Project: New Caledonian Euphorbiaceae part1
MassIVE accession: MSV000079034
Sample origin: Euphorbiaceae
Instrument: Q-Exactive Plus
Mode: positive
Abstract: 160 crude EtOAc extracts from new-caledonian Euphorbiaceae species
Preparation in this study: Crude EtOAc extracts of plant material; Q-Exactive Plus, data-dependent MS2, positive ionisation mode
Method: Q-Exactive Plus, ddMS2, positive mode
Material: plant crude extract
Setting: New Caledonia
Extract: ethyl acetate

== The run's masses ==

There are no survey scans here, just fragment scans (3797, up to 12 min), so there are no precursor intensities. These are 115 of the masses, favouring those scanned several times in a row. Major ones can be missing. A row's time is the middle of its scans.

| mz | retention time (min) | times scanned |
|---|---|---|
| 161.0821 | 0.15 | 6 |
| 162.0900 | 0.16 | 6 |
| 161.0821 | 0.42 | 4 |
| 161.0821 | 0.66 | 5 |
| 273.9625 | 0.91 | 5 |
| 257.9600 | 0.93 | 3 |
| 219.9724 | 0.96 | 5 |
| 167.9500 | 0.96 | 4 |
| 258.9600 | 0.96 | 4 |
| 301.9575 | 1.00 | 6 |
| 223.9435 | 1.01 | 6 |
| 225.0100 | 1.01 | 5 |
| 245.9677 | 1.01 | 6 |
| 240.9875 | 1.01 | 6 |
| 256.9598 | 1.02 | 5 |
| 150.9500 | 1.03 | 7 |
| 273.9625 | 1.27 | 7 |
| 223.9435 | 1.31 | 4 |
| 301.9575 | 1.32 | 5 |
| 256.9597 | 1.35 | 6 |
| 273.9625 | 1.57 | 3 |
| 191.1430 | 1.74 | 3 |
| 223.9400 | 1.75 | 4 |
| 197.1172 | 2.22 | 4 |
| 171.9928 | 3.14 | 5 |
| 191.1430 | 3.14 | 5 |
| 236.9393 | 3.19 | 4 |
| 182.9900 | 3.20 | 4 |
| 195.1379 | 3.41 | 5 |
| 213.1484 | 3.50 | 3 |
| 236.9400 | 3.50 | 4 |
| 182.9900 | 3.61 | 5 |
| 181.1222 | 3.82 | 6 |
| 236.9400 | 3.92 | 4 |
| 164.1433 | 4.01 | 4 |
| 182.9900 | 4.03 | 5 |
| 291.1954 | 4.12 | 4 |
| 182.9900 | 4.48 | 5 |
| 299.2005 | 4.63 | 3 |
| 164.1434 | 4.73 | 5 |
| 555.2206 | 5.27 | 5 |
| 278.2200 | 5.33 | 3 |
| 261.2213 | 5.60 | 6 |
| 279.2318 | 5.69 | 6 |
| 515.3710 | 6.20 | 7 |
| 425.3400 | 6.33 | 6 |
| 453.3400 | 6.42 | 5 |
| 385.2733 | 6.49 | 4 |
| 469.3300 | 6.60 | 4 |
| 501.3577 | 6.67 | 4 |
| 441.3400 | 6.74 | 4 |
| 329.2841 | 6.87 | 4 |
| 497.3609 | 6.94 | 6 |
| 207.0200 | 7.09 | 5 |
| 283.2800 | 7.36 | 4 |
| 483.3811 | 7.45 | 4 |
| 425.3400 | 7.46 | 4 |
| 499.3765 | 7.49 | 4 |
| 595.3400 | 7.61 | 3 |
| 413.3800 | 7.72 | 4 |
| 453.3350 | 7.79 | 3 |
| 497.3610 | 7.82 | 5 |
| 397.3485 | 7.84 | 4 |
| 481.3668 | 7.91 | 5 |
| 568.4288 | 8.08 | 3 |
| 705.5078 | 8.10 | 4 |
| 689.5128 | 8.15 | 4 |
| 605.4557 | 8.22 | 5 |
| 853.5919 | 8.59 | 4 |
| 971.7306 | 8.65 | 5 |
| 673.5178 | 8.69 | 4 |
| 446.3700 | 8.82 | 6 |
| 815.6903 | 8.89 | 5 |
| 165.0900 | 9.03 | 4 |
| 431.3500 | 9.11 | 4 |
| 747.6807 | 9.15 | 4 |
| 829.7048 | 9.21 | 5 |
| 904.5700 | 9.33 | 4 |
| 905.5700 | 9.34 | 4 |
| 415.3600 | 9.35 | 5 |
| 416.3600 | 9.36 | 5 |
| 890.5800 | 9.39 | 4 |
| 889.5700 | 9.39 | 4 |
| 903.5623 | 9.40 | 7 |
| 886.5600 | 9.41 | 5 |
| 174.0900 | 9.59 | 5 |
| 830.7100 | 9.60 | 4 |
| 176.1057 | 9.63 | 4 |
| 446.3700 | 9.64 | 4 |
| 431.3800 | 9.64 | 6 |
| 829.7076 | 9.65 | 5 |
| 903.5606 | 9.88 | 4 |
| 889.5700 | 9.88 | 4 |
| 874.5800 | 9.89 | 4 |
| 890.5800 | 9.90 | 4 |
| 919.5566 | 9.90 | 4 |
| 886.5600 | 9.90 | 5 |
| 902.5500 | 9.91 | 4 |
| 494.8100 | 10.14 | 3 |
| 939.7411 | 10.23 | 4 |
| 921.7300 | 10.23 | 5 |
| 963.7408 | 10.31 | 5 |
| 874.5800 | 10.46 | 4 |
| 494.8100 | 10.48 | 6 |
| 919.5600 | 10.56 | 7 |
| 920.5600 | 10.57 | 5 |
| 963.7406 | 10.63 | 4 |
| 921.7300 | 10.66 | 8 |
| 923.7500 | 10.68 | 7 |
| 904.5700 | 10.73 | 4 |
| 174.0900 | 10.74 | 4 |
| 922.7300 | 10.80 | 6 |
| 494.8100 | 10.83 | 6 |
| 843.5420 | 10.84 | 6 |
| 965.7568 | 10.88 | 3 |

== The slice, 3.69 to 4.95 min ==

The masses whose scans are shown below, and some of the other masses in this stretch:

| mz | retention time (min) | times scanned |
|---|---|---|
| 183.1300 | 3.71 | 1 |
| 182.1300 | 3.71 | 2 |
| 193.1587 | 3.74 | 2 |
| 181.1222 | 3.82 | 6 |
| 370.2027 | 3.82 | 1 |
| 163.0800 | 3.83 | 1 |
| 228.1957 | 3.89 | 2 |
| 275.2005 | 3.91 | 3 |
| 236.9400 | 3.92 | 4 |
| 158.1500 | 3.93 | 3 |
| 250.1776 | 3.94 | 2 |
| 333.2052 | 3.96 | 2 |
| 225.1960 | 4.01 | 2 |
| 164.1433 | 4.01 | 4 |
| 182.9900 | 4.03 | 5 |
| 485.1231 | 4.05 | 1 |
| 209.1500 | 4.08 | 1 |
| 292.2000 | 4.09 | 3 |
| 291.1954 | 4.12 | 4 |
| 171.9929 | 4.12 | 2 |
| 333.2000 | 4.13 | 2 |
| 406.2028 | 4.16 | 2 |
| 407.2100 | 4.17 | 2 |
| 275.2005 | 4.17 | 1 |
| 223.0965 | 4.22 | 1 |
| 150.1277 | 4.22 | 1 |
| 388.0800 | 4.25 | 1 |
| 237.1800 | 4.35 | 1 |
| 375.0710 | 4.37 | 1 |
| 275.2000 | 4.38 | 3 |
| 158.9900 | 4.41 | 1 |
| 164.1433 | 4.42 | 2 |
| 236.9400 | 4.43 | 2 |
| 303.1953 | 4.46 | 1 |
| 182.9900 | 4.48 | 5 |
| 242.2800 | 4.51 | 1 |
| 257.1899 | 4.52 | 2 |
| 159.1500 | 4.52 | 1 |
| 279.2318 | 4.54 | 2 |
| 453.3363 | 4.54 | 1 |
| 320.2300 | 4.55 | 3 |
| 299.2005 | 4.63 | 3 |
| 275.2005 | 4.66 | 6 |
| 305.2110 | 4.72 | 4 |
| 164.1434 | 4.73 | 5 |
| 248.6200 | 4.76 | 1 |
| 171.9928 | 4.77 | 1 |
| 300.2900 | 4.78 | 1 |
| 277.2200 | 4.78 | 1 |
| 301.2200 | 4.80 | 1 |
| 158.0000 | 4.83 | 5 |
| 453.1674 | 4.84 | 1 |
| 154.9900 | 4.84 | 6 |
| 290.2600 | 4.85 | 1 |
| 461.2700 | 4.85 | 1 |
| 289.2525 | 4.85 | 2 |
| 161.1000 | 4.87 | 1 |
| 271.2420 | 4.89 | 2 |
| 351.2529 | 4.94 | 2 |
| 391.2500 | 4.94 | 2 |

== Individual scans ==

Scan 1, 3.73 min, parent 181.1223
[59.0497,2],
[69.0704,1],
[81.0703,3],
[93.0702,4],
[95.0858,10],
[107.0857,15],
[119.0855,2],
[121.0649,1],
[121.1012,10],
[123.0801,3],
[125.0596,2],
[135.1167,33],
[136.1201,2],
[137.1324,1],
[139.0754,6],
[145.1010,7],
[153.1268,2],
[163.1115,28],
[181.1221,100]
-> [M+H]+ of Dihydroactinidiolide (C11H16O2); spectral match. CC1(C)CCCC2(C)OC(=O)C=C12 A positional isomer or stereoisomer could give the same spectrum.

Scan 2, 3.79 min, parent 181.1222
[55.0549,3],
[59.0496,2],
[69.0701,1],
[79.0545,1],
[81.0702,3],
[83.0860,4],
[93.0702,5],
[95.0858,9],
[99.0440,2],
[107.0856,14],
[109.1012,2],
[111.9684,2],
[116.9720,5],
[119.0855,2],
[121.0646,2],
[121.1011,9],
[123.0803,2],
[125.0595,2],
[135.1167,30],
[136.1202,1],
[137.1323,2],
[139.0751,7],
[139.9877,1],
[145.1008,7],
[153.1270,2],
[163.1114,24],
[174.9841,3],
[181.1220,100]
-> Level 2: Dihydroactinidiolide | C11H16O2 | [M+H]+ | CC1(C)CCCC2(C)OC(=O)C=C12

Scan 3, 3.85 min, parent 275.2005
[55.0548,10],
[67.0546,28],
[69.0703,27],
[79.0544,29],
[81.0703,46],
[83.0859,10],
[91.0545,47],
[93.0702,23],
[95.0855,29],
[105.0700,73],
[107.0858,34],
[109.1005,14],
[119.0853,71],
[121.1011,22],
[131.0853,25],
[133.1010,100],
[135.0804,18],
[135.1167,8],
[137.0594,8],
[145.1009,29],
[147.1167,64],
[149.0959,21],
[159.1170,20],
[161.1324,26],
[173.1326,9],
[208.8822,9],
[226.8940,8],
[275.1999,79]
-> [M+H-H2O]+ of FA 18:4;O, C18H28O3; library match, given at the level the spectrum supports. Only the carbons, unsaturation and extra oxygens of the chain are known.

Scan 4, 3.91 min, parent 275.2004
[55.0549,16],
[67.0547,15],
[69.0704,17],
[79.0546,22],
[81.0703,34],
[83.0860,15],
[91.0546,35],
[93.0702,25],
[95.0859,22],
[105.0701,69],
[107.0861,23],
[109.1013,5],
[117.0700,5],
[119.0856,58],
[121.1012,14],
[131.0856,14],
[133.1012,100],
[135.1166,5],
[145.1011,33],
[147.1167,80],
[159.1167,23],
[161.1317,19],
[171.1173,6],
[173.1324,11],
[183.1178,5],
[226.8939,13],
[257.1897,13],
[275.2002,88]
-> Assigned ions: 119.0856 C9H11+, 105.0701 C8H9+. FA 18:4;O, C18H28O3, [M+H-H2O]+ (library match). Only the carbons, unsaturation and extra oxygens of the chain are known.

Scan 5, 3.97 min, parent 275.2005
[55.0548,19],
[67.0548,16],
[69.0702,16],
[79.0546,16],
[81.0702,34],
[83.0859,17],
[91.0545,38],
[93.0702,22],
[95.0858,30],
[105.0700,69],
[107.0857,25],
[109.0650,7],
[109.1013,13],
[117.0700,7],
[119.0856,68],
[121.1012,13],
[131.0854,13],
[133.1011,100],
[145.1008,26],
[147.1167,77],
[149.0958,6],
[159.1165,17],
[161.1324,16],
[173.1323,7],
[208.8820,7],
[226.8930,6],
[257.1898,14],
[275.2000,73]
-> Peaks explained: 119.0856 C9H11+, 105.0700 C8H9+. FA 18:4;O, C18H28O3, [M+H-H2O]+ (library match). The places of the oxygens and of any double bond are not determined.

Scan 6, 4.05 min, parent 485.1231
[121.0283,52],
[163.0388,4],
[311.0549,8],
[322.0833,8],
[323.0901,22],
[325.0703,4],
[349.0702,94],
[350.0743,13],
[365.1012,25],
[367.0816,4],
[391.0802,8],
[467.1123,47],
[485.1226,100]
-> No formula scored well. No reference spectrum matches.

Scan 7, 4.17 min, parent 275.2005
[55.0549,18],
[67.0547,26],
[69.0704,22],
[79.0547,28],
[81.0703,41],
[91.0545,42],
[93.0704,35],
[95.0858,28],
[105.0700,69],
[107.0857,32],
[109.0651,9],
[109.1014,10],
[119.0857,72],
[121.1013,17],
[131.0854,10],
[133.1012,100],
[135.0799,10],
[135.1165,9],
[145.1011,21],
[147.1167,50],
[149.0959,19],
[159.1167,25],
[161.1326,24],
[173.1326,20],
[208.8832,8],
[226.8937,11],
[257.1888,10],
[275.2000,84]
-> Fragments: 119.0857 C9H11+, 105.0700 C8H9+. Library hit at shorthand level: FA 18:4;O | C18H28O3 | [M+H-H2O]+. The places of the oxygens and of any double bond are not determined.

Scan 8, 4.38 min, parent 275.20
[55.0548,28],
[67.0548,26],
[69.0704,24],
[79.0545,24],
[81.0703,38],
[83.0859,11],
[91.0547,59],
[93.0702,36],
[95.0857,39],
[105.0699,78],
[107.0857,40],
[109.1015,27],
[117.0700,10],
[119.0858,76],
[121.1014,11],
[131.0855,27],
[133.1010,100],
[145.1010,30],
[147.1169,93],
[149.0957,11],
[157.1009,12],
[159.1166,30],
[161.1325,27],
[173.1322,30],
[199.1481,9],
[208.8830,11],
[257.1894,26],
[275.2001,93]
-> [M+H-H2O]+ of FA 18:4;O, C18H28O3; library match, given at the level the spectrum supports. The places of the oxygens and of any double bond are not determined.

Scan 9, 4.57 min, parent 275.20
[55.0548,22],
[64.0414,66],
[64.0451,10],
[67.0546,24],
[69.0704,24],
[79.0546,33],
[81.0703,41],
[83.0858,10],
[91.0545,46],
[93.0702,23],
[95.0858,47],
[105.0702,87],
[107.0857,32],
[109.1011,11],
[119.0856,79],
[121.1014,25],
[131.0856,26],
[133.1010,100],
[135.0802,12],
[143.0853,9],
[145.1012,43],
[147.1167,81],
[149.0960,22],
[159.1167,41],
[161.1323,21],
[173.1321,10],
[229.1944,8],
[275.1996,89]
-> Peaks explained: 119.0856 C9H11+, 105.0702 C8H9+, 95.0858 C7H11+, 91.0545 C7H7+. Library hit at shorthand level: FA 18:4;O | C18H28O3 | [M+H-H2O]+. Only the carbons, unsaturation and extra oxygens of the chain are known.

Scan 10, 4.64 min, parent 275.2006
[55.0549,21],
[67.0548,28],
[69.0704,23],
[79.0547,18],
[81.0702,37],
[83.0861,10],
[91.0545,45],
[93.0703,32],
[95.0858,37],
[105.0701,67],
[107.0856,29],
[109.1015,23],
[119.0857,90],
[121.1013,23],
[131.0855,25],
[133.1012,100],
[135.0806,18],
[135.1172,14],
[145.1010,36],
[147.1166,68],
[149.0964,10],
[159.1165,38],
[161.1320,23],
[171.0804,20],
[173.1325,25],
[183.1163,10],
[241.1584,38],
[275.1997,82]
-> Peaks explained: 119.0857 C9H11+, 105.0701 C8H9+, 91.0545 C7H7+. FA 18:4;O, C18H28O3, [M+H-H2O]+ (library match).

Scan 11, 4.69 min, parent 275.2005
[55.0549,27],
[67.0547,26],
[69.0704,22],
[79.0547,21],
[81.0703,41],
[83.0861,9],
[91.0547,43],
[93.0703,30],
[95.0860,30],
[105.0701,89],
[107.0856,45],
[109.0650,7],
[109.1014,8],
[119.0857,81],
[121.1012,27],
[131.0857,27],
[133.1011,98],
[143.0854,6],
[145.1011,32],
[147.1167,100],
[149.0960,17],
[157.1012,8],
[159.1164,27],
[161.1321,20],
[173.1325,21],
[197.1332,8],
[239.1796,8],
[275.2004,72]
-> C18H28O3, seen as [M+H-H2O]+: FA 18:4;O. Only the carbons, unsaturation and extra oxygens of the chain are known.

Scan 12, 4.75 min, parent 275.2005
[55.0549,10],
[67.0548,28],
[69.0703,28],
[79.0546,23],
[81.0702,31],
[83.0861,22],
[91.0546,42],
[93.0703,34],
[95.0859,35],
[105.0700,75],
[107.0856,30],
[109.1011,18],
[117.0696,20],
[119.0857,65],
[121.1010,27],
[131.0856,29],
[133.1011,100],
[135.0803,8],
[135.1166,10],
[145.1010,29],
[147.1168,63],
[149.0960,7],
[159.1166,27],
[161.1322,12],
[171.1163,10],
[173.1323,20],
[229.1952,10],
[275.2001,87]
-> Assigned product ions: 119.0857 C9H11+, 105.0700 C8H9+, 95.0859 C7H11+, 91.0546 C7H7+. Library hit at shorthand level: FA 18:4;O | C18H28O3 | [M+H-H2O]+.

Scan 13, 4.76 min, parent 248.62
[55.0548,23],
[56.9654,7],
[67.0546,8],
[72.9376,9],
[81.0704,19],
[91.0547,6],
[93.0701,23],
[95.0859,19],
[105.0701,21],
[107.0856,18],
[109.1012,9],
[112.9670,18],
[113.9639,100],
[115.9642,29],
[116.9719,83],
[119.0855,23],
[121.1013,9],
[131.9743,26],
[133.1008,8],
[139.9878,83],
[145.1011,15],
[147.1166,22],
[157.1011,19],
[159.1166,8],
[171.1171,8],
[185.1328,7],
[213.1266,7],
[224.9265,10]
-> No formula scored well. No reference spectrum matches.

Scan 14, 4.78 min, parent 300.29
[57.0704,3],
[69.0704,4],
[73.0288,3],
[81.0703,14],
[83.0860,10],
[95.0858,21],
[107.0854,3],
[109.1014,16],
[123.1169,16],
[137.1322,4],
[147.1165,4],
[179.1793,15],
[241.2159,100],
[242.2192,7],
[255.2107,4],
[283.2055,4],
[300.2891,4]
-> Small ions: 95.0858 C7H11+, 83.0860 C6H11+, 81.0703 C6H9+. No formula scored well. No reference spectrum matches.

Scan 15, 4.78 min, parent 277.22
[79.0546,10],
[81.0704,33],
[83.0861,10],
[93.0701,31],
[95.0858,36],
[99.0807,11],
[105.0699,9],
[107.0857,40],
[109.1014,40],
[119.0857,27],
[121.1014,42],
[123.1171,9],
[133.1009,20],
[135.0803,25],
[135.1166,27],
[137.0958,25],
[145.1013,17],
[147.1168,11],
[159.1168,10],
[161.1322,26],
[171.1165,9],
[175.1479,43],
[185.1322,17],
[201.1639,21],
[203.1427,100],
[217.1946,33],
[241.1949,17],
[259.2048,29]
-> No formula scored well. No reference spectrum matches.

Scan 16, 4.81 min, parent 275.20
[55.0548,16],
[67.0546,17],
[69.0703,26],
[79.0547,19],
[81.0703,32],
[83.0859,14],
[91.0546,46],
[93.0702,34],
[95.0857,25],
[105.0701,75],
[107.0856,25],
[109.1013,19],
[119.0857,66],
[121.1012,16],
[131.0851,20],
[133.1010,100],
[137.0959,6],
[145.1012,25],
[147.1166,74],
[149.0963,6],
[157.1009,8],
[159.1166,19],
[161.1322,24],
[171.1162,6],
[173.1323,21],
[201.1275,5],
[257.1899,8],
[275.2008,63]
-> Assigned ions: 119.0857 C9H11+, 105.0701 C8H9+. Lipid FA 18:4;O (C18H28O3, [M+H-H2O]+), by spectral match. Only the carbons, unsaturation and extra oxygens of the chain are known.

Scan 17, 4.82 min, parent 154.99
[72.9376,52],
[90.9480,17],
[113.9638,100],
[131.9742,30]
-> Reads as inorganic or metal-containing ion. Estimated probability 0.80.

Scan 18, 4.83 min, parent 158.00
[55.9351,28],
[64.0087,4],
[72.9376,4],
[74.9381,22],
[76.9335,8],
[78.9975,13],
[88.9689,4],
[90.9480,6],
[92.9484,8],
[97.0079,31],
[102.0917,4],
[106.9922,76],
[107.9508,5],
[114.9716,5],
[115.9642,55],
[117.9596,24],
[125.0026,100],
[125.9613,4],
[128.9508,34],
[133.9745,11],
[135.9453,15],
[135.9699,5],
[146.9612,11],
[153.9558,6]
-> Reads as inorganic or metal-containing ion. Estimated probability 0.80.

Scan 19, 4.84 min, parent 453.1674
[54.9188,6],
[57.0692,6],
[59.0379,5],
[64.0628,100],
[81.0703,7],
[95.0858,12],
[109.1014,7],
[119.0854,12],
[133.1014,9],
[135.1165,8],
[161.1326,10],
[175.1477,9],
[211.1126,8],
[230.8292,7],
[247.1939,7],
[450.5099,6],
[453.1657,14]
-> Small ions: 161.1326 C12H17+, 119.0854 C9H11+, 109.1014 C8H13+, 95.0858 C7H11+, 81.0703 C6H9+. No formula scored well. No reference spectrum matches.

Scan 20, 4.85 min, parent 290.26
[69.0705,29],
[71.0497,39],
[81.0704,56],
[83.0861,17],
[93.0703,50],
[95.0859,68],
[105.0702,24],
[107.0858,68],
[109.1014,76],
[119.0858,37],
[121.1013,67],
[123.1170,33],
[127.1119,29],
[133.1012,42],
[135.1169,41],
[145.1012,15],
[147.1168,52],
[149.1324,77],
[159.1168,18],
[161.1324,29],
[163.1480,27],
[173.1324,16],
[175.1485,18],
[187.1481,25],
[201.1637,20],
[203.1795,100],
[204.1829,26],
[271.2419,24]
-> Small ions: 149.1324 C11H17+, 109.1014 C8H13+, 107.0858 C8H11+, 95.0859 C7H11+, 81.0704 C6H9+. No formula scored well. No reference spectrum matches.

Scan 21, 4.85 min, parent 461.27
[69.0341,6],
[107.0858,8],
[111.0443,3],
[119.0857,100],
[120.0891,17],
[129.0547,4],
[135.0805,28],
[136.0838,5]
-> Small ions: 135.0805 C9H11O+, 119.0857 C9H11+, 107.0858 C8H11+, 69.0341 C4H5O+. No formula scored well. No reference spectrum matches.

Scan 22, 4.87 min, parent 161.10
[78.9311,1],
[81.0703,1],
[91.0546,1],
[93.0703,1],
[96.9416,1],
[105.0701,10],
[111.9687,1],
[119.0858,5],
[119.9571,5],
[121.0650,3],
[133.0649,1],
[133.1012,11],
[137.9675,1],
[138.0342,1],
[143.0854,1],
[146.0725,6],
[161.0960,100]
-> No formula scored well. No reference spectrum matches.

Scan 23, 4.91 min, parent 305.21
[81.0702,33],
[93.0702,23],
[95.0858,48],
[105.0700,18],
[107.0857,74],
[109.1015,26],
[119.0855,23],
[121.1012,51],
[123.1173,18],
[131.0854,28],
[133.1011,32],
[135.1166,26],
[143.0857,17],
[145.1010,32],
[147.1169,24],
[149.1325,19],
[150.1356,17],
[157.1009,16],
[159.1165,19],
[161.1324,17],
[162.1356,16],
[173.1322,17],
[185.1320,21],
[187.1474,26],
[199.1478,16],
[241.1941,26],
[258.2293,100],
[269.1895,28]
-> Small ions: 131.0854 C10H11+, 109.1015 C8H13+, 107.0857 C8H11+, 95.0858 C7H11+, 81.0702 C6H9+. No formula scored well. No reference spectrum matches.

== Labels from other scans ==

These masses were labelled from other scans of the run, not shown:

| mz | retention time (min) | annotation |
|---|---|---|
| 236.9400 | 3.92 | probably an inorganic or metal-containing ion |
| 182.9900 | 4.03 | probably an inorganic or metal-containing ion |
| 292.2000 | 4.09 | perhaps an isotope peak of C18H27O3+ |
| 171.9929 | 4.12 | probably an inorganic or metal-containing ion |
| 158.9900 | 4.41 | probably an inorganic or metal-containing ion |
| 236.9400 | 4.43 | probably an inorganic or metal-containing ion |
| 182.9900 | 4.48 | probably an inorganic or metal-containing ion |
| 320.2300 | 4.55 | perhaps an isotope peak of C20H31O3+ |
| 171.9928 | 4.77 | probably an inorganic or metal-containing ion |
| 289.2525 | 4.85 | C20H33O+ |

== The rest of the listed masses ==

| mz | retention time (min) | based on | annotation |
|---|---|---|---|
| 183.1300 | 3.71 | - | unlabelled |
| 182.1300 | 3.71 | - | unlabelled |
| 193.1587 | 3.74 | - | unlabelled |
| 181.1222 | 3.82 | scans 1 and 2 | putatively Dihydroactinidiolide, C11H16O2 [M+H]+ |
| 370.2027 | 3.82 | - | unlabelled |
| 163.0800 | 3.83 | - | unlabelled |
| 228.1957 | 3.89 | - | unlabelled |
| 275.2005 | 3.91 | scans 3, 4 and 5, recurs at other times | putatively FA 18:4;O, C18H28O3 [M+H-H2O]+ (perhaps background, or a peak's tail) |
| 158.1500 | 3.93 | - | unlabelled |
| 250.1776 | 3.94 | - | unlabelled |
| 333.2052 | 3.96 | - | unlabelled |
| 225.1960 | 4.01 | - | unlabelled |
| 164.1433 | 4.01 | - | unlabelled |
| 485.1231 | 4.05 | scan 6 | unlabelled |
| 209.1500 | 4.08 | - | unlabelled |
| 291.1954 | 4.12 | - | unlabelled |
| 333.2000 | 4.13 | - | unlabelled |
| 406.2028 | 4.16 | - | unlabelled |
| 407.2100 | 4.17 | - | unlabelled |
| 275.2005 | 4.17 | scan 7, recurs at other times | putatively FA 18:4;O, C18H28O3 [M+H-H2O]+ (perhaps background, or a peak's tail) |
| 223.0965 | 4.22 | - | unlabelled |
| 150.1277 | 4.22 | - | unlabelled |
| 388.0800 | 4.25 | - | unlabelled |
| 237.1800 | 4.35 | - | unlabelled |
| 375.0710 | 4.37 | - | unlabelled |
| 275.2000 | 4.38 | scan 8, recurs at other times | putatively FA 18:4;O, C18H28O3 [M+H-H2O]+ (perhaps background, or a peak's tail) |
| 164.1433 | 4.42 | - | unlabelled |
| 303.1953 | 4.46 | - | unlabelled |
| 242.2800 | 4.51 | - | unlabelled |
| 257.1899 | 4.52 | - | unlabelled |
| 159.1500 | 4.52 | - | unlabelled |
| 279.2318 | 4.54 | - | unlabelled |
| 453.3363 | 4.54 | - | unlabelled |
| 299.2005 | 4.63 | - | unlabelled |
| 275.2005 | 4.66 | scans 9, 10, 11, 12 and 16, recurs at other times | putatively FA 18:4;O, C18H28O3 [M+H-H2O]+ (perhaps background, or a peak's tail) |
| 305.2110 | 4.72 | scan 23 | unlabelled |
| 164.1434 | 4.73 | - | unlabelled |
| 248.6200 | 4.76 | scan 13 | unlabelled |
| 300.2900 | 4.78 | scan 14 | unlabelled |
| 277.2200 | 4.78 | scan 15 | unlabelled |
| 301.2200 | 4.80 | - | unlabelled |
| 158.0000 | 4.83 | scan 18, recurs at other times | probably an inorganic or metal-containing ion (perhaps background, or a peak's tail) |
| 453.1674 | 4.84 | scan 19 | unlabelled |
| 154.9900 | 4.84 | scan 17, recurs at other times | probably an inorganic or metal-containing ion (perhaps background, or a peak's tail) |
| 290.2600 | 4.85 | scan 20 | unlabelled |
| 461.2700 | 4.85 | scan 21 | unlabelled |
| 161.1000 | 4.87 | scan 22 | unlabelled |
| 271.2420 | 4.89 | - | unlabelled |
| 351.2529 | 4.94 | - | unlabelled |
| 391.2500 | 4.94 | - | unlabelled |